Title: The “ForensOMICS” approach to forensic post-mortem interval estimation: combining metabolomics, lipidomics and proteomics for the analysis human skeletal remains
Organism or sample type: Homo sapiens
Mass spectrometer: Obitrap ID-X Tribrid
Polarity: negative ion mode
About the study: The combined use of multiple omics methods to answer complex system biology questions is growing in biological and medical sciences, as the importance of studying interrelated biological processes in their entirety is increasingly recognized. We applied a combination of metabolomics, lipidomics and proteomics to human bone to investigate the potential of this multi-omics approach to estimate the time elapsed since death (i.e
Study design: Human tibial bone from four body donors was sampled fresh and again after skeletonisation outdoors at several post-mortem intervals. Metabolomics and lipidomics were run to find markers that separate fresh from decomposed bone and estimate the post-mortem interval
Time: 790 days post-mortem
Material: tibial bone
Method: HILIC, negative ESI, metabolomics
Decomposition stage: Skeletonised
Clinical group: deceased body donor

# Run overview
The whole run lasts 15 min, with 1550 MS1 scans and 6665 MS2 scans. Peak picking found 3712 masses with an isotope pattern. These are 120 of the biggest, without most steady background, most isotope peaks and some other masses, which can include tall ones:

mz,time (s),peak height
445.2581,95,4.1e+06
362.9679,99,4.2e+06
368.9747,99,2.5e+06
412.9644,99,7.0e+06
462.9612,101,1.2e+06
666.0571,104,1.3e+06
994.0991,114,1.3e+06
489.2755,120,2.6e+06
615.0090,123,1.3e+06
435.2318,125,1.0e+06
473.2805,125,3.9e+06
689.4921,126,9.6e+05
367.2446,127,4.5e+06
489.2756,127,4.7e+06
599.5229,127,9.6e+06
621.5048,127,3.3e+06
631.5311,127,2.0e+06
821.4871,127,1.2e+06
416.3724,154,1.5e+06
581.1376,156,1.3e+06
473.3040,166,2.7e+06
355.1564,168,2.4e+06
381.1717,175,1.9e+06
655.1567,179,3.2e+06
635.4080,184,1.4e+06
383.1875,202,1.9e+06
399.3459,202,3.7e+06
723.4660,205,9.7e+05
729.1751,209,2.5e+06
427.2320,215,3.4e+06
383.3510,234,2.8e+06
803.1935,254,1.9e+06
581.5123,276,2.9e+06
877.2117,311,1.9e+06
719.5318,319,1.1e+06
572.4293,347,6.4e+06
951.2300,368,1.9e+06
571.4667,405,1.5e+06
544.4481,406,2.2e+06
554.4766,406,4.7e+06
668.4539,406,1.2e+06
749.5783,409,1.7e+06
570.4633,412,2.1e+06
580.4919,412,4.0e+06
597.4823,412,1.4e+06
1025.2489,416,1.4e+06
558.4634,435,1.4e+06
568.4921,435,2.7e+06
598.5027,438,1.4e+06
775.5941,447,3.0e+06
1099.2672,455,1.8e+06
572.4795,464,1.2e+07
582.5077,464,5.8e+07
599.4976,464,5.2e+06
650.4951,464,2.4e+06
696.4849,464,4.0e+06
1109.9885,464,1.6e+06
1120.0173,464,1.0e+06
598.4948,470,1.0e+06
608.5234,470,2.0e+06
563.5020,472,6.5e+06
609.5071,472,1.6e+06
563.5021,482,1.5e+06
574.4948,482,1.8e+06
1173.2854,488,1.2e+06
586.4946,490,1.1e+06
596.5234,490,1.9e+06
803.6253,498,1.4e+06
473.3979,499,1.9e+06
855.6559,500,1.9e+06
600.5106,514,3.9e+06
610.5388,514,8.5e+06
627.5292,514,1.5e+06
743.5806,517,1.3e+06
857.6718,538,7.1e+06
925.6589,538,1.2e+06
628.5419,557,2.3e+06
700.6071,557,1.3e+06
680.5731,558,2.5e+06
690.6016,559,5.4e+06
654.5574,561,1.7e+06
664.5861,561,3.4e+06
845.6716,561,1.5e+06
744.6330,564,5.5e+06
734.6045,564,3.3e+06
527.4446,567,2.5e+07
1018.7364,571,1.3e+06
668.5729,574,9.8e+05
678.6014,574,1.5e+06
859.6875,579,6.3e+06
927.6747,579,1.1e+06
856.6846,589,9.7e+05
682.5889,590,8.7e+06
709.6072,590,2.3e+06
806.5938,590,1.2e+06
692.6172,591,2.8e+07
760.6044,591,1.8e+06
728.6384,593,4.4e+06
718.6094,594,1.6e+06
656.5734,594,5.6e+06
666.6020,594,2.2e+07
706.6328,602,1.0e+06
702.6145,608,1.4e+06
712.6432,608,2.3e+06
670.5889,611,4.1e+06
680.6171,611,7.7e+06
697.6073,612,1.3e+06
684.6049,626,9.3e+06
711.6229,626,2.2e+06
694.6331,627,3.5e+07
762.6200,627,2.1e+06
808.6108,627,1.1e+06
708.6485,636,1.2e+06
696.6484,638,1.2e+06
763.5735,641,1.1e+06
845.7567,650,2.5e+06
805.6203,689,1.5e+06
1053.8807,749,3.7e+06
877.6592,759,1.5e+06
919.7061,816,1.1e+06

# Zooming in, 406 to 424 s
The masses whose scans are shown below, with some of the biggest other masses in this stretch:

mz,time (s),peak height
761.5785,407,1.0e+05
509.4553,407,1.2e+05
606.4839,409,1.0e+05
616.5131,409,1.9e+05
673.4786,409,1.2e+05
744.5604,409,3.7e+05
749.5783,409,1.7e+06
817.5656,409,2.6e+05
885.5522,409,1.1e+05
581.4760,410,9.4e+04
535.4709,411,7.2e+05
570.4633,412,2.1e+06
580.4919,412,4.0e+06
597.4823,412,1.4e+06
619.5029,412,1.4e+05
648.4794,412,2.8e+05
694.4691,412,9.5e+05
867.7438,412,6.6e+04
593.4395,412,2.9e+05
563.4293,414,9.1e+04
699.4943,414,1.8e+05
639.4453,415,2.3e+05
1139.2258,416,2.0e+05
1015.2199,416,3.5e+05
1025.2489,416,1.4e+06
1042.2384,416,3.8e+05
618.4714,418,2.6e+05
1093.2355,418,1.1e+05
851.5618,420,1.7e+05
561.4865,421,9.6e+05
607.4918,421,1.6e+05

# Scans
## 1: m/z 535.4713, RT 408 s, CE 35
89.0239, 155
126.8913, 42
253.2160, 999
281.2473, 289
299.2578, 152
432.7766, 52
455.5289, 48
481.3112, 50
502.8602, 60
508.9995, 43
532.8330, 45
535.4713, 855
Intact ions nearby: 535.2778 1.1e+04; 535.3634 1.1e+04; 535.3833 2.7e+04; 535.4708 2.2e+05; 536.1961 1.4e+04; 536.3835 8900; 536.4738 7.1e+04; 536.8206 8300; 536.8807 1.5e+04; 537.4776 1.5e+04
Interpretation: Ion formula C34H63O4-; adduct and structure open. Confidence 0.99.

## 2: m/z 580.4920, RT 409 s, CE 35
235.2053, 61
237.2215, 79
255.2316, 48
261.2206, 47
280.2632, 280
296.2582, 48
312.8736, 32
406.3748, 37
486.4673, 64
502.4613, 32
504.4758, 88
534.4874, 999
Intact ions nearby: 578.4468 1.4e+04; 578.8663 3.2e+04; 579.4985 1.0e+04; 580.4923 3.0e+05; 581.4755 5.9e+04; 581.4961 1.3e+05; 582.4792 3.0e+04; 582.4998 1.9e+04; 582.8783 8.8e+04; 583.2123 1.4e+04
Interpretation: Ion formula C35H66NO5-; adduct and structure open. Confidence 1.00. Class: Fatty Acyls.

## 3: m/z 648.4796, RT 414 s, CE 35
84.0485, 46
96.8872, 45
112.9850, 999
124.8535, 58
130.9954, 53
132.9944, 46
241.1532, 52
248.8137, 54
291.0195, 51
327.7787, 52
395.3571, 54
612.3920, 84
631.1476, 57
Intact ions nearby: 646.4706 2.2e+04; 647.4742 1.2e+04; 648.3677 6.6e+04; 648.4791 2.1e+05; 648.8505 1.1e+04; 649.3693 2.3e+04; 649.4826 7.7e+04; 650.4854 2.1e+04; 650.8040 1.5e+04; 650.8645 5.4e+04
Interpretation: Elutes with scan 2, and together they fit one molecule, C34H65NO3, as [M+HCOO]- there and [M+HCOO+HCOONa]- here. So this ion is probably C36H67NNaO7-.

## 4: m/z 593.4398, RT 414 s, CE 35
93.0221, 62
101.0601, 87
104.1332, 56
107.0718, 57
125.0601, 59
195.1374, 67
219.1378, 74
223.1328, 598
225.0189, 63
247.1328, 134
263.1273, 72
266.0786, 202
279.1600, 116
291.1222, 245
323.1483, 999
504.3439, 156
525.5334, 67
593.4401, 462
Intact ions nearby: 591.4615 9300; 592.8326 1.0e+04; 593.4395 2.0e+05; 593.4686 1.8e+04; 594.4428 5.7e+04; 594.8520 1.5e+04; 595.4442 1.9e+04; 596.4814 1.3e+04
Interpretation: Best ion formula, uncertain: C35H61O7-. Confidence 0.81.

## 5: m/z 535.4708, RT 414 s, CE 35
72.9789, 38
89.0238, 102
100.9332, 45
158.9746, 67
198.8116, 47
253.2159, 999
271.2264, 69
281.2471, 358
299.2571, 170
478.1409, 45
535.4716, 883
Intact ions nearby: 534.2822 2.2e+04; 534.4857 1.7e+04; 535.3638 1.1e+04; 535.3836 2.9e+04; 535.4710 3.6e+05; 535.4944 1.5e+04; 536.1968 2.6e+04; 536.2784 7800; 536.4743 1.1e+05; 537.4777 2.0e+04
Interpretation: Ion formula C34H63O4-; adduct and structure open. Confidence 0.99.

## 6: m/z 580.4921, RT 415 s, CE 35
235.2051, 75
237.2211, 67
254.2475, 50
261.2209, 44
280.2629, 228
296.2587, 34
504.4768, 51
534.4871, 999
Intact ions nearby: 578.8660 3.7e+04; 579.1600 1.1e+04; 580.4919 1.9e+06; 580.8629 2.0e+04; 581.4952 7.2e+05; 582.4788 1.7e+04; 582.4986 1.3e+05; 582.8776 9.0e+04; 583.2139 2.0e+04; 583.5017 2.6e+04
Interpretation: Ion formula C35H66NO5-; adduct and structure open. Confidence 1.00.

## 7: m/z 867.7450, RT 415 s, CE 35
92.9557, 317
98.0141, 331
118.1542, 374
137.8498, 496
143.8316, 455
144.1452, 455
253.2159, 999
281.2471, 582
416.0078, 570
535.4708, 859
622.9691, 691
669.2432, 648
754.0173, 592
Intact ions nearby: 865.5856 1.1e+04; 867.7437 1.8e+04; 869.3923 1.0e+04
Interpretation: Best ion formula, uncertain: C56H99O6-. Much of the strong signal is not assigned to this ion.

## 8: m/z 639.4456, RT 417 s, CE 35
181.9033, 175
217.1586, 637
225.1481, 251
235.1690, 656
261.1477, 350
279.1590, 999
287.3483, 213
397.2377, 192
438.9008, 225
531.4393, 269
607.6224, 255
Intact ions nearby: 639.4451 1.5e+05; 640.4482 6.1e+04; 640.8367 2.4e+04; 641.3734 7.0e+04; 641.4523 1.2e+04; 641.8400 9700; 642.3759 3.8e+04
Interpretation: Best ion formula, uncertain: C36H63O9-. Confidence 0.81.

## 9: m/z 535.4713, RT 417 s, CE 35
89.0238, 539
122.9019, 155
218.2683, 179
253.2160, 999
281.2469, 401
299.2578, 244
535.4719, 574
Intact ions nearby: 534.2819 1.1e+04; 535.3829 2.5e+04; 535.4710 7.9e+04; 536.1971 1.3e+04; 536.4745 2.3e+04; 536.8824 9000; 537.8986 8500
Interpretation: Ion formula C34H63O4-; adduct and structure open. Confidence 0.99.

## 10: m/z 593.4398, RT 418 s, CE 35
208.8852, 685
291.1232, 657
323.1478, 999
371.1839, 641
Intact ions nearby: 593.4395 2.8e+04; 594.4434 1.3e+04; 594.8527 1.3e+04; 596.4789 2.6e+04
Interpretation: Best ion formula, uncertain: C35H61O7-. This scan alone may not settle the call. Confidence 0.79.

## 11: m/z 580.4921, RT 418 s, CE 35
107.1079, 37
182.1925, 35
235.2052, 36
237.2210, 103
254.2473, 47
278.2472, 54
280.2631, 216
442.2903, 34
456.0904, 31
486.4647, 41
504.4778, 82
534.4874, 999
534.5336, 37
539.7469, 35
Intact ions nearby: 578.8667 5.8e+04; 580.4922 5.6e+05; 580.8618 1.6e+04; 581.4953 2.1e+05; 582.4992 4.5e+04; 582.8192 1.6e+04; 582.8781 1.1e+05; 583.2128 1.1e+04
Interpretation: Ion formula C35H66NO5-; adduct and structure open. Confidence 1.00.

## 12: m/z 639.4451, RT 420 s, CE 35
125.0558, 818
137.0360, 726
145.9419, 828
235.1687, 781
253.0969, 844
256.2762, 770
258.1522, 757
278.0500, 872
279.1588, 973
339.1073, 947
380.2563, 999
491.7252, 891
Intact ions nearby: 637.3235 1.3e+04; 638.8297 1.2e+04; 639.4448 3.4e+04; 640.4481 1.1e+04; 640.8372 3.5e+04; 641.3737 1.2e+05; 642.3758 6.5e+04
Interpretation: Best ion formula, uncertain: C36H63O9-. This scan alone may not settle the call. Much of the strong signal is not assigned to this ion.

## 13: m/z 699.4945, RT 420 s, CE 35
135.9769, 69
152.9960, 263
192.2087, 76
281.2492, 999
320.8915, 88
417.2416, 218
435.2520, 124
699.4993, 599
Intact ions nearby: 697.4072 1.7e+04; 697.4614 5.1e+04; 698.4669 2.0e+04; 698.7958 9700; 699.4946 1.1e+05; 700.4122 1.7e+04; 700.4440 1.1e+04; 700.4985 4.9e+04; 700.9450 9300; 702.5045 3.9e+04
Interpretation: PA 18:1_18:1, C39H73O8P, [M-H]-; phosphatidic acid by its class-specific fragments.

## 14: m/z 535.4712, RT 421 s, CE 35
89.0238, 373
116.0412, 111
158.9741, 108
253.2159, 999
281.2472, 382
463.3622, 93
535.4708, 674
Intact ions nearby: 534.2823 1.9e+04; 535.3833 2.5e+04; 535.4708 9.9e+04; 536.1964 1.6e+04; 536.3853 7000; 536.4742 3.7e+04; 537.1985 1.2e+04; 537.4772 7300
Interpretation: Ion formula C34H63O4-; adduct and structure open. Confidence 0.99.

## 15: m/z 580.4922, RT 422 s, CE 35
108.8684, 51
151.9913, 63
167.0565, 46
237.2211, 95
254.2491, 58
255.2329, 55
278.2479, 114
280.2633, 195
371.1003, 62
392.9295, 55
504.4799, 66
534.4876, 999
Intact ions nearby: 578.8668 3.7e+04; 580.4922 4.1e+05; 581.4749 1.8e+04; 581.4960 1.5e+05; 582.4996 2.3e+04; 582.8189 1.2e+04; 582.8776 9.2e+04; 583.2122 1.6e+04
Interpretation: Ion formula C35H66NO5-; adduct and structure open. Confidence 1.00. Class: Fatty Acyls.

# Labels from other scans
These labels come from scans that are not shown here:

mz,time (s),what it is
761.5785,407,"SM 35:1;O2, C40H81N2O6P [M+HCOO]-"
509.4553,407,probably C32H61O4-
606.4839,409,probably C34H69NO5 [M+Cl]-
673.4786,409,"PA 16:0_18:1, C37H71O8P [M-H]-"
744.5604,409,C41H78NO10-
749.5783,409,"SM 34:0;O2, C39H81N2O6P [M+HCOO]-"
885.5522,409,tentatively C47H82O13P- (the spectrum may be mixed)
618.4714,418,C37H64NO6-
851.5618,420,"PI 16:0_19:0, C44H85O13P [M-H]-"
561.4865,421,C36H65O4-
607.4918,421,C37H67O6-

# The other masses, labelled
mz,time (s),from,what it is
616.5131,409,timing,probably [M+HCOO]- of the molecule that gives 606.4839 (C34H69NO5)
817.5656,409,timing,probably [M+HCOO+HCOONa]- of the molecule that gives 749.5783 (SM 34:0;O2)
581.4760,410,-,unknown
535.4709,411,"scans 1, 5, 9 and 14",C34H63O4-
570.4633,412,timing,probably [M+Cl]- of the molecule that gives 580.4919 (C34H65NO3)
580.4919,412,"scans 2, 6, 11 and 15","C35H66NO5-, which with 570.4633, 597.4823 and 648.4794 fits [M+HCOO]- of C34H65NO3"
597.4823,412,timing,probably [M+NO3]- of the molecule that gives 580.4919 (C34H65NO3)
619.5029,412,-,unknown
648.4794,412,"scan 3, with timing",probably [M+HCOO+HCOONa]- of the molecule that gives 580.4919 (C34H65NO3)
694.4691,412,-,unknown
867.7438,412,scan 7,tentatively C56H99O6- (the spectrum may be mixed)
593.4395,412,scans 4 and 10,tentatively C35H61O7-
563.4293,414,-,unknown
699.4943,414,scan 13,"PA 18:1_18:1, C39H73O8P [M-H]-"
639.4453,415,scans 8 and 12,tentatively C36H63O9-
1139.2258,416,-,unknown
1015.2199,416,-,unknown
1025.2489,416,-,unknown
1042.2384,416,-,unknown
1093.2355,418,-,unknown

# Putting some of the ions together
- At 409 s, 2 masses probably come from one molecule, C34H69NO5: 606.4839 [M+Cl]- and 616.5131 [M+HCOO]-.
- At 409 s, 2 masses probably come from one molecule, SM 34:0;O2 (C39H81N2O6P): 749.5783 [M+HCOO]- and 817.5656 [M+HCOO+HCOONa]-.
- At 412 s, 4 masses probably come from one molecule, C34H65NO3: 580.4919 [M+HCOO]-, 570.4633 [M+Cl]-, 597.4823 [M+NO3]- and 648.4794 [M+HCOO+HCOONa]-.